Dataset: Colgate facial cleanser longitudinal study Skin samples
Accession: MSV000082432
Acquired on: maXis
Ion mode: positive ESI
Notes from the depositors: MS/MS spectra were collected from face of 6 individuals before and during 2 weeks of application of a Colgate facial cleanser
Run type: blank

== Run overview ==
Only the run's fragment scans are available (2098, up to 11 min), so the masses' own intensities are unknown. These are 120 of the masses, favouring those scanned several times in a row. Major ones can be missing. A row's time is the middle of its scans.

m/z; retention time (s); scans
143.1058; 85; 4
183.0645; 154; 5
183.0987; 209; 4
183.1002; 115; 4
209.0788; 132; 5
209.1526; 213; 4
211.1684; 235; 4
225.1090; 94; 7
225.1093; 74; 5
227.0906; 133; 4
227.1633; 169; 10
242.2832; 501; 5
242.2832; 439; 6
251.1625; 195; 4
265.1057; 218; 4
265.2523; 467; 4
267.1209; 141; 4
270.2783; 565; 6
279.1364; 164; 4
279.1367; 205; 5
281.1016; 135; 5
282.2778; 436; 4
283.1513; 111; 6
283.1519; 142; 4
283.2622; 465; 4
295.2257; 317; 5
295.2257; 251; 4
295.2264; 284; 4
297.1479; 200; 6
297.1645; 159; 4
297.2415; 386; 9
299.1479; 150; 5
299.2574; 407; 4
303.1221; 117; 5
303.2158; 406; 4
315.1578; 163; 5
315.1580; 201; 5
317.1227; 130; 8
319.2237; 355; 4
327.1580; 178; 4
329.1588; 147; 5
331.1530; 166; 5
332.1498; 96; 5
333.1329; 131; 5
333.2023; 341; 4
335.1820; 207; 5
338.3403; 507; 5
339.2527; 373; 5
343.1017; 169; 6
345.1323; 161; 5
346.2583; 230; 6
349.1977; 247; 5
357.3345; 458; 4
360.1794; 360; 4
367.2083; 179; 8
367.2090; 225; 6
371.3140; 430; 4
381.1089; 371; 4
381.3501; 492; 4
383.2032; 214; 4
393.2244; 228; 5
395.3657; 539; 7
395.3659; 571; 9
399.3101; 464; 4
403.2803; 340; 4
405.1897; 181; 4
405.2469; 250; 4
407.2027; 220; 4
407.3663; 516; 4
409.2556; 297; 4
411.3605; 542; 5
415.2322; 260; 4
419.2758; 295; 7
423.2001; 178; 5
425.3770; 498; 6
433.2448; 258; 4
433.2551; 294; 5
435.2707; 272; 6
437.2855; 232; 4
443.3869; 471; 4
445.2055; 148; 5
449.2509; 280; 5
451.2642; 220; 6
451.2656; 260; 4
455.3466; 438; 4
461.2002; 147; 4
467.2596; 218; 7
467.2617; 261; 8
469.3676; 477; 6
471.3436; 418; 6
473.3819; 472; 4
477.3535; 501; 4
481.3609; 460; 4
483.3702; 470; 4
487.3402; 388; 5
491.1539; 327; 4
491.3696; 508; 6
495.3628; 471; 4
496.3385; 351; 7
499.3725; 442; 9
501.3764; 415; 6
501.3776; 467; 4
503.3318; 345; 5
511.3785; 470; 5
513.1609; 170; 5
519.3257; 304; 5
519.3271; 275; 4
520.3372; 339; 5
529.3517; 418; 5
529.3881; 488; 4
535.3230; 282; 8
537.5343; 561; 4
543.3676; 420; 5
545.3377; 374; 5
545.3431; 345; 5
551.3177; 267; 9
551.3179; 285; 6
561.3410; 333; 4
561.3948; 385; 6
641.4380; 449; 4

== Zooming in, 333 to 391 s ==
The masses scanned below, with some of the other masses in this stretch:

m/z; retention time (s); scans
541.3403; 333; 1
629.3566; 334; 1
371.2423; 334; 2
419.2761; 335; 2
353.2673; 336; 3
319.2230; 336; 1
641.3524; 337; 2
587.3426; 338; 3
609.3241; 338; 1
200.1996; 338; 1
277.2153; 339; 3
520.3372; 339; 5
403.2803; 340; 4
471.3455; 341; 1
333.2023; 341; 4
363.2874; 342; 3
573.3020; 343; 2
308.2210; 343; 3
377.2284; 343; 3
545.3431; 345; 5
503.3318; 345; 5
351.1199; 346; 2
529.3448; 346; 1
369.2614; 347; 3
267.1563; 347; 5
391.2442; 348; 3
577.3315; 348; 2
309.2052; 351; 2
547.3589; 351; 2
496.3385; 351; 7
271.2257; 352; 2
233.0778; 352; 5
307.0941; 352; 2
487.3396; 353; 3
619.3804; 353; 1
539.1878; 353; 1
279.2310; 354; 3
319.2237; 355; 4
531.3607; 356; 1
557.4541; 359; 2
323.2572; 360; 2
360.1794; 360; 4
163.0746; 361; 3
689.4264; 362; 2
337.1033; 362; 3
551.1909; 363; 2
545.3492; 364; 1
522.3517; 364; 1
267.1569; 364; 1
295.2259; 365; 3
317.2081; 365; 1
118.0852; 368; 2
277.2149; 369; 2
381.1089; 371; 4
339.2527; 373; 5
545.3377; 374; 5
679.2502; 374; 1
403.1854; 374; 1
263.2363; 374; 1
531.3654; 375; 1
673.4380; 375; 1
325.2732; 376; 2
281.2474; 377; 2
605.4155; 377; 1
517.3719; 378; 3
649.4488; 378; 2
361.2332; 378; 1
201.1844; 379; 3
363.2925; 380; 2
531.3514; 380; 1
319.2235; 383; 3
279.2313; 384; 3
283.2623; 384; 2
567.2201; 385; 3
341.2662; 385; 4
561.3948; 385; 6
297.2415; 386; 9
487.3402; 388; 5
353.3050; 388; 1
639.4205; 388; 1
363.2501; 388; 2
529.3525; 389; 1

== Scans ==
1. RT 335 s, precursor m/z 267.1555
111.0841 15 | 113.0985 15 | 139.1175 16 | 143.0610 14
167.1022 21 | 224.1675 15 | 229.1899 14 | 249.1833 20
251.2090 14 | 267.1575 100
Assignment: Best ion formula, uncertain: C13H24NaO4+. A better scan would help confirm this.

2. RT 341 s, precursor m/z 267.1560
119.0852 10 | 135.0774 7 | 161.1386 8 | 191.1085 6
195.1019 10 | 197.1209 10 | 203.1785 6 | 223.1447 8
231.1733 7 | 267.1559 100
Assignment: Best ion formula, uncertain: C13H24NaO4+.

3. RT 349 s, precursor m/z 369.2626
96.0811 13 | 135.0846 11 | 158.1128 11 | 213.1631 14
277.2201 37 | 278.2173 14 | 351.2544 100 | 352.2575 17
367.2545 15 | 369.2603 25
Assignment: Ion C21H37O5+, likely [M+H]+ of C21H36O5; structure open.

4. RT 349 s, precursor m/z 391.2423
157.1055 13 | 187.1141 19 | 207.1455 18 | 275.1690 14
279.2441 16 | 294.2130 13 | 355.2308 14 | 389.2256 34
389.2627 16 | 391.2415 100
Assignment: Comes out with scan 3, and together they fit one molecule, C21H36O5, as [M+H]+ there and [M+Na]+ here. So this ion is probably C21H36NaO5+.

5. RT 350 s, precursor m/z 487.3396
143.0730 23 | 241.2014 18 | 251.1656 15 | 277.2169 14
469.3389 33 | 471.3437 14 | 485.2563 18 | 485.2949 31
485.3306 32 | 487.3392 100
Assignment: Best ion formula, uncertain: C30H47O5+. Some main peaks are unassigned, so the spectrum may be mixed.

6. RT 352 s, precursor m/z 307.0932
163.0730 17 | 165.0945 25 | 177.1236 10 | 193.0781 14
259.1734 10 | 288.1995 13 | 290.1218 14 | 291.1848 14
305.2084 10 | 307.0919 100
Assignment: Best ion formula, uncertain: C17H16NaO4+. A better scan would help confirm this.

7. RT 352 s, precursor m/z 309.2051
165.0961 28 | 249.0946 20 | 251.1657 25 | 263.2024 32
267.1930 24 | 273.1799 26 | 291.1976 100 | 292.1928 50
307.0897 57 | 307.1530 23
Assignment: The ion is C18H29O4+.

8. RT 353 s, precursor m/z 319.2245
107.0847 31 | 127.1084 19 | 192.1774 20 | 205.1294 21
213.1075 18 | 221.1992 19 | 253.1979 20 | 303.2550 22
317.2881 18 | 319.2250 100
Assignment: Best ion formula, uncertain: C20H31O3+. A better scan would help confirm this. Some main peaks are unassigned, so the spectrum may be mixed.

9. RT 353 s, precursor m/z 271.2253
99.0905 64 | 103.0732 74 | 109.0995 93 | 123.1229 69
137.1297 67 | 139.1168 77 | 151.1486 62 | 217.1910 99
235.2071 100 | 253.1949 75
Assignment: Low-mass fragments fit 151.1486 C11H19+. No formula scored well. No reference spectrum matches.

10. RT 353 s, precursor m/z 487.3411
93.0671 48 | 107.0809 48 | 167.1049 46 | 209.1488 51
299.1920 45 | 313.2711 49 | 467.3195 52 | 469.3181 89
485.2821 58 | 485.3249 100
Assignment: Low-mass fragments fit 107.0809 C3H11N2O2+. No formula scored well. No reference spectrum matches.

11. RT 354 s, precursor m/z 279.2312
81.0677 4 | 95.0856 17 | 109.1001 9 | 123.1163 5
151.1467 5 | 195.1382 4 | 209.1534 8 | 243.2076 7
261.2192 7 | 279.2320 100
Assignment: The ion is C18H31O2+. (p = 1.00).
Annotated peaks: 279.2320: C18H31O2+ precursor | 261.2192: C18H29O+ | 209.1534: C13H21O2+ | 195.1382: C12H19O2+ | 151.1467: C11H19+ | 123.1163: C9H15+ | 109.1001: C8H13+ | 95.0856: C7H11+

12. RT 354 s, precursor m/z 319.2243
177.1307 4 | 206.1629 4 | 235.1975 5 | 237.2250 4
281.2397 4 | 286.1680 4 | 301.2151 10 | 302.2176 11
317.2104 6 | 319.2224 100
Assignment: Losses from the precursor: H2O to 301.2151. No formula scored well. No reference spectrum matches.

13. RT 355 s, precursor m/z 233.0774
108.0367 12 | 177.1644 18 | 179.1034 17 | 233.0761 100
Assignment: Best ion formula, uncertain: C11H14NaO4+. A better scan would help confirm this.

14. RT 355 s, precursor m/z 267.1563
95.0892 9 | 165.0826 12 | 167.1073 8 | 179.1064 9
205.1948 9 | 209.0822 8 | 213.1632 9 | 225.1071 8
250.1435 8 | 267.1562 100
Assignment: Best ion formula, uncertain: C15H23O4+. A better scan would help confirm this.

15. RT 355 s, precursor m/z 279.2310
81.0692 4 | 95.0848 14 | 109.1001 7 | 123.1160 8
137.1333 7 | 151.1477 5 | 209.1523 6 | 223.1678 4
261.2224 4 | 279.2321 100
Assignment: Likely the lipid FA 18:3 (C18H30O2, [M+H]+). (p = 0.80).
Annotated peaks: 279.2321: C18H31O2+ precursor | 261.2224: C18H29O+ | 223.1678: C14H23O2+ | 209.1523: C13H21O2+ | 151.1477: C11H19+ | 137.1333: C10H17+ | 123.1160: C9H15+ | 109.1001: C8H13+ | 95.0848: C7H11+ | 81.0692: C6H9+

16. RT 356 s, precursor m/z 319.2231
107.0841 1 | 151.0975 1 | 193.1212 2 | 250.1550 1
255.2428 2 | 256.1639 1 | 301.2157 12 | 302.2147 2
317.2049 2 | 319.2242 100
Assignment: Ion C18H32NaO3+, likely [M+Na]+ of C18H32O3; structure open. A better scan would help confirm this. (p = 0.72).
Annotated peaks: 319.2242: C18H32NaO3+ precursor | 301.2157: C18H30NaO2+

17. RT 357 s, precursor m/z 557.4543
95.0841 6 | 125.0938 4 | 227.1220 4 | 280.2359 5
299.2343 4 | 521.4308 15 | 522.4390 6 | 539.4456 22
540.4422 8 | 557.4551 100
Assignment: Elutes with scan 15, and the two masses fit one molecule, C18H30O2, as [M+H]+ there and [2M+H]+ here. So this ion is probably C36H61O4+.
Annotated peaks: 557.4551: C36H61O4+ precursor | 539.4456: C36H59O3+ | 521.4308: C36H57O2+ | 299.2343: C21H31O+ | 95.0841: C7H11+

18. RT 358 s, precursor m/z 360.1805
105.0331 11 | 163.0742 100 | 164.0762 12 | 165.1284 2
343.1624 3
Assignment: [M+NH4]+ of C20H22O5; probably Di(propylene glycol) dibenzoate, CC(COCC(C)OC(=O)c1ccccc1)OC(=O)c1ccccc1 or a near isomer. (p = 0.79). Class: Benzene and substituted derivatives. A better scan would help confirm this.
Possible structures for C20H22O5 [M+NH4]+ (probability): Di(propylene glycol) dibenzoate, CC(COCC(C)OC(=O)c1ccccc1)OC(=O)c1ccccc1: 0.46 | 2-(2-benzoyloxypropoxy)propyl benzoate, CC(COC(=O)c1ccccc1)OCC(C)OC(=O)c1ccccc1: 0.19 | 2-(1-benzoyloxypropan-2-yloxy)propyl benzoate, CC(COC(=O)c1ccccc1)OC(C)COC(=O)c1ccccc1: 0.09 | 3-(3-benzoyloxypropoxy)propyl benzoate, O=C(OCCCOCCCOC(=O)c1ccccc1)c1ccccc1: 0.08 | none of these: 0.18
Annotated peaks: 163.0742: C10H11O2+ | 105.0331: C7H5O+

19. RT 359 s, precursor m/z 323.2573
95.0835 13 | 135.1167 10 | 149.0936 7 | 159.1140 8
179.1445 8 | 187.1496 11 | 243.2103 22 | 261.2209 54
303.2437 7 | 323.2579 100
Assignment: The ion is C20H35O3+. (p = 0.95).
Annotated peaks: 323.2579: C20H35O3+ precursor | 261.2209: C18H29O+ | 243.2103: C18H27+ | 135.1167: C10H15+

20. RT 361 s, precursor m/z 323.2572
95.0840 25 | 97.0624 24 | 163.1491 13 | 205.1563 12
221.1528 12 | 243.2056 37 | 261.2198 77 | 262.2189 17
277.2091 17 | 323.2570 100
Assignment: Likely the lipid FA 18:3 ester of ethylene glycol (C20H34O3, [M+H]+).

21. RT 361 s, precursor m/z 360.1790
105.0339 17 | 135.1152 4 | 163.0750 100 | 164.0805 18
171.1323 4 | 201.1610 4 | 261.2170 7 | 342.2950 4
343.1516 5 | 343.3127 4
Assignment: [M+NH4]+ of C20H22O5; probably Di(propylene glycol) dibenzoate, CC(COCC(C)OC(=O)c1ccccc1)OC(=O)c1ccccc1 or a near isomer. (p = 0.73).
Possible structures for C20H22O5 [M+NH4]+ (probability): Di(propylene glycol) dibenzoate, CC(COCC(C)OC(=O)c1ccccc1)OC(=O)c1ccccc1: 0.38 | 2-(2-benzoyloxypropoxy)propyl benzoate, CC(COC(=O)c1ccccc1)OCC(C)OC(=O)c1ccccc1: 0.19 | 2-(1-benzoyloxypropan-2-yloxy)propyl benzoate, CC(COC(=O)c1ccccc1)OC(C)COC(=O)c1ccccc1: 0.09 | 3-(3-benzoyloxypropoxy)propyl benzoate, O=C(OCCCOCCCOC(=O)c1ccccc1)c1ccccc1: 0.06 | none of these: 0.28
Annotated peaks: 343.1516: C20H23O5+ | 163.0750: C10H11O2+ | 105.0339: C7H5O+

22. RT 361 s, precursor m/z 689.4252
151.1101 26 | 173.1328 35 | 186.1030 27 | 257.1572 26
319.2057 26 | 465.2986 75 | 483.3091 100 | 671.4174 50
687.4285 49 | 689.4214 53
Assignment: Best ion formula, uncertain: C39H61O10+. (p = 0.57).
Annotated peaks: 689.4214: C39H61O10+ precursor | 671.4174: C39H59O9+ | 483.3091: C30H43O5+ | 465.2986: C30H41O4+ | 319.2057: C23H27O+ | 173.1328: C13H17+

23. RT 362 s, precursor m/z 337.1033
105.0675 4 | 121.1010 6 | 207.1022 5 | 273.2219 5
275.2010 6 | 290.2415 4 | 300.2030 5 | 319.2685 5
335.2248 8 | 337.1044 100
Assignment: The ion is C18H18NaO5+. Another ion of the same compound would help confirm this.

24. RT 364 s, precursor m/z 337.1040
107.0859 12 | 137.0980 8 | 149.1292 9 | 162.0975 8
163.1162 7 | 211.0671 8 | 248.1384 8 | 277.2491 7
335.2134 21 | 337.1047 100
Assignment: The ion is C18H18NaO5+. Another ion of the same compound would help confirm this.

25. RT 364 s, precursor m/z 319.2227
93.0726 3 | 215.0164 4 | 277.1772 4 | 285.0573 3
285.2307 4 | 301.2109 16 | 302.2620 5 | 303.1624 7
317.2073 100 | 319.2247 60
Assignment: Best ion formula, uncertain: C18H32NaO3+. A better scan would help confirm this.

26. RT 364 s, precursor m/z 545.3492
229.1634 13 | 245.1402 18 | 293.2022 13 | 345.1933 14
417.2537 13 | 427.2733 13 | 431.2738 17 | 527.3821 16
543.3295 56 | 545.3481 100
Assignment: No formula scored well. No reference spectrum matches.

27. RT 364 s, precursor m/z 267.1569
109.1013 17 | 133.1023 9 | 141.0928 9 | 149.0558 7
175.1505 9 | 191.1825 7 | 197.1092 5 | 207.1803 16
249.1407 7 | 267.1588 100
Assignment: Best ion formula, uncertain: C15H23O4+. A better scan would help confirm this.

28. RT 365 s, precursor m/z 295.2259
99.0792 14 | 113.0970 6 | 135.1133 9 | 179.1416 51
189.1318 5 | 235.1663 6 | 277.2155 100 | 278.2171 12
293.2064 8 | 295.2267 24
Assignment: Ion C18H31O3+, likely [M+H]+ of C18H30O3; structure open. A better scan would help confirm this. (p = 0.87).
Annotated peaks: 295.2267: C18H31O3+ precursor | 277.2155: C18H29O2+ | 179.1416: C12H19O+ | 113.0970: C7H13O+ | 99.0792: C6H11O+

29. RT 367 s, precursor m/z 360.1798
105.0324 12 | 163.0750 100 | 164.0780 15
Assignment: [M+NH4]+ of C20H22O5; best candidate, uncertain: Di(propylene glycol) dibenzoate, CC(COCC(C)OC(=O)c1ccccc1)OC(=O)c1ccccc1. (p = 0.63).
Possible structures for C20H22O5 [M+NH4]+ (probability): Di(propylene glycol) dibenzoate, CC(COCC(C)OC(=O)c1ccccc1)OC(=O)c1ccccc1: 0.63 | 2-(2-benzoyloxypropoxy)propyl benzoate, CC(COC(=O)c1ccccc1)OCC(C)OC(=O)c1ccccc1: 0.14 | 2-(1-benzoyloxypropan-2-yloxy)propyl benzoate, CC(COC(=O)c1ccccc1)OC(C)COC(=O)c1ccccc1: 0.06 | 3-(3-benzoyloxypropoxy)propyl benzoate, O=C(OCCCOCCCOC(=O)c1ccccc1)c1ccccc1: 0.04 | none of these: 0.13
Annotated peaks: 163.0750: C10H11O2+ | 105.0324: C7H5O+

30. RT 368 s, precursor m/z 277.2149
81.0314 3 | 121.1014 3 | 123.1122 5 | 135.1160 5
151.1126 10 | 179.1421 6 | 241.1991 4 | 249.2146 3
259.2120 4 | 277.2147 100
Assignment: Best ion formula, uncertain: C18H29O2+.

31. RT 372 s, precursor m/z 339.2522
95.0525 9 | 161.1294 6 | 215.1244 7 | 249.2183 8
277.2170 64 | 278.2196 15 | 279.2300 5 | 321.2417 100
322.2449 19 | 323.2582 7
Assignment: Ion C20H35O4+, likely [M+H]+ of C20H34O4; structure open. (p = 0.81).
Annotated peaks: 321.2417: C20H33O3+ | 279.2300: C18H31O2+ | 277.2170: C18H29O2+

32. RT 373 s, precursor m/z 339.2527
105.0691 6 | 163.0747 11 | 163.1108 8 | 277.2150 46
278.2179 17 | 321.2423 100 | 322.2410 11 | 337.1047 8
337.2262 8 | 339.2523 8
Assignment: Ion C20H35O4+, likely [M+H]+ of C20H34O4; structure open. (p = 0.77).
Annotated peaks: 339.2523: C20H35O4+ precursor | 321.2423: C20H33O3+ | 277.2150: C18H29O2+ | 163.1108: C11H15O+ | 163.0747: C10H11O2+ | 105.0691: C8H9+

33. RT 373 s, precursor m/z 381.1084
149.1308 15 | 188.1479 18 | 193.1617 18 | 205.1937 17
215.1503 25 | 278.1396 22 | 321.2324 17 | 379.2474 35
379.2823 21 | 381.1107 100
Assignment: Best ion formula, uncertain: C20H22KO5+. Another ion of the same compound would help confirm this. Some main peaks are unassigned, so the spectrum may be mixed.

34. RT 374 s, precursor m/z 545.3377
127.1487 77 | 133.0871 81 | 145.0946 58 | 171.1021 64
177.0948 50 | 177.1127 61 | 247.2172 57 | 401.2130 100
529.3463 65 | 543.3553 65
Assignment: Best ion formula, uncertain: C25H53O10S+. A better scan would help confirm this.

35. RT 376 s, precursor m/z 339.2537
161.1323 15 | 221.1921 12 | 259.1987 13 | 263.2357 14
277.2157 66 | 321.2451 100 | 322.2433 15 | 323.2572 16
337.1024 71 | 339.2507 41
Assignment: Best ion formula, uncertain: C20H35O4+.

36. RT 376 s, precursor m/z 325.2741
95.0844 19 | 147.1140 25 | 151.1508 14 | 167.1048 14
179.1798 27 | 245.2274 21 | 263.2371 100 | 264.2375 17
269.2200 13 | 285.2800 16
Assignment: Best ion formula, uncertain: C20H37O3+.

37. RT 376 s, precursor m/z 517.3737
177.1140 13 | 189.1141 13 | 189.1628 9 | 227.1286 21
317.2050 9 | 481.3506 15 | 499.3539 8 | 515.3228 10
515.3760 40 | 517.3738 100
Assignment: Losses from the precursor: 2 H2O to 481.3506. No formula scored well. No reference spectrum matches.

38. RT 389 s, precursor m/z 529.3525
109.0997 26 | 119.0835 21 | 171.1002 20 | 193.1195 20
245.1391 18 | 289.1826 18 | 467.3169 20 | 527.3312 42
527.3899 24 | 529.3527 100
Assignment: Best ion formula, uncertain: C30H50NaO6+. A better scan would help confirm this.

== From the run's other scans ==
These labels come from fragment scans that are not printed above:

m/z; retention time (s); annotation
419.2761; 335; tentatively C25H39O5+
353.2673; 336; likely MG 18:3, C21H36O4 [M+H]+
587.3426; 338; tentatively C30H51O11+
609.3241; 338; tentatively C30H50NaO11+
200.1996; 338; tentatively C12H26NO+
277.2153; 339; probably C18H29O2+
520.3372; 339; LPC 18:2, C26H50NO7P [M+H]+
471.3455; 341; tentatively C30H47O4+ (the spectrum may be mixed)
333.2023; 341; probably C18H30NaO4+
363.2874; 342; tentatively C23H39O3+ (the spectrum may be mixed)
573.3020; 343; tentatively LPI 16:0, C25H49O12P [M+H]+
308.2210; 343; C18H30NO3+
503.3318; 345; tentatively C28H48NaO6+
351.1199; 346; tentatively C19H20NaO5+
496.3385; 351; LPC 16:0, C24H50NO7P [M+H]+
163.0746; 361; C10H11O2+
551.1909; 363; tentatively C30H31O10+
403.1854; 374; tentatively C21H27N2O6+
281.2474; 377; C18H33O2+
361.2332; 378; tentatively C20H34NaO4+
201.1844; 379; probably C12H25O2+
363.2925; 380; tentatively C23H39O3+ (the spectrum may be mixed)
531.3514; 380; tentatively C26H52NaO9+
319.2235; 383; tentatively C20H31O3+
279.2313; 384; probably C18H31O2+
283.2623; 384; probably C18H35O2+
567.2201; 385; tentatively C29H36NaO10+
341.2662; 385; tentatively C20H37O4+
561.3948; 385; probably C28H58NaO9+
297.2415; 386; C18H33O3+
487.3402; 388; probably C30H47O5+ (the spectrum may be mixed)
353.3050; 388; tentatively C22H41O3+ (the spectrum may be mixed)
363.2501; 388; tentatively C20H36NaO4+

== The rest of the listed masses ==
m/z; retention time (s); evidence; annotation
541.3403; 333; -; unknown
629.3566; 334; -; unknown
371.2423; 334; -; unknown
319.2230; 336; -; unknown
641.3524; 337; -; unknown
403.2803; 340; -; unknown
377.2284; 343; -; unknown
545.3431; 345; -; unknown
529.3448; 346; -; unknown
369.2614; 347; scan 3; probably C21H36O5 [M+H]+
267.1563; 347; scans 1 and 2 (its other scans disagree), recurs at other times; tentatively C13H24NaO4+ (perhaps background, or a peak's tail)
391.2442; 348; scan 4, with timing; probably [M+Na]+ of the molecule that gives 369.2614 (C21H36O5)
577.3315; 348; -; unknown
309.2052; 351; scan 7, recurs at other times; probably C18H29O4+ (perhaps background, or a peak's tail)
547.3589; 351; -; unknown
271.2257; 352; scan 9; unknown
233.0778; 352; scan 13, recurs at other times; tentatively C11H14NaO4+ (perhaps background, or a peak's tail)
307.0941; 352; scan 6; tentatively C17H16NaO4+
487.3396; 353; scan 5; tentatively C30H47O5+ (the spectrum may be mixed)
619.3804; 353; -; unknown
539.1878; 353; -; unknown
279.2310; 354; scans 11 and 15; likely FA 18:3, C18H30O2 [M+H]+
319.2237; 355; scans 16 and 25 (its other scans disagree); probably C18H32O3 [M+Na]+
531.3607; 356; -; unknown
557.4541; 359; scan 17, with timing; probably [2M+H]+ of the molecule that gives 279.2310 (likely FA 18:3)
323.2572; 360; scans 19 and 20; likely FA 18:3 ester of ethylene glycol, C20H34O3 [M+H]+
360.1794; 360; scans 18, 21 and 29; likely Di(propylene glycol) dibenzoate or an isomer, C20H22O5 [M+NH4]+, usually a lab contaminant
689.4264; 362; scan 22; tentatively C39H61O10+
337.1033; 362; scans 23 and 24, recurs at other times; probably C18H18NaO5+ (perhaps background, or a peak's tail)
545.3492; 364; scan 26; unknown
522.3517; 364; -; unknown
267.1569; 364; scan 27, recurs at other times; tentatively C15H23O4+ (perhaps background, or a peak's tail)
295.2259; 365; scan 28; probably C18H30O3 [M+H]+
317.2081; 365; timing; probably [M+Na]+ of the molecule that gives 295.2259 (C18H30O3)
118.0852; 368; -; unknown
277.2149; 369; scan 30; tentatively C18H29O2+
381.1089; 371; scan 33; tentatively C20H22KO5+ (the spectrum may be mixed)
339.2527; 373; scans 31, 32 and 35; probably C20H34O4 [M+H]+
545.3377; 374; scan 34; tentatively C25H53O10S+
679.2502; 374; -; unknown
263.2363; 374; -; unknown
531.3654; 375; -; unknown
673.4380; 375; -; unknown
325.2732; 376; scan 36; tentatively C20H37O3+
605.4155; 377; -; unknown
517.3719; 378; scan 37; unknown
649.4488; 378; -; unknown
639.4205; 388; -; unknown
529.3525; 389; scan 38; tentatively C30H50NaO6+

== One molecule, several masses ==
- At 347 s, 2 masses probably come from one molecule, C21H36O5: 369.2614 [M+H]+ and 391.2442 [M+Na]+.
- At 354 s, 2 masses probably come from one molecule, likely FA 18:3 (C18H30O2): 279.2310 [M+H]+ and 557.4541 [2M+H]+.
- At 365 s, 2 masses probably come from one molecule, C18H30O3: 295.2259 [M+H]+ and 317.2081 [M+Na]+.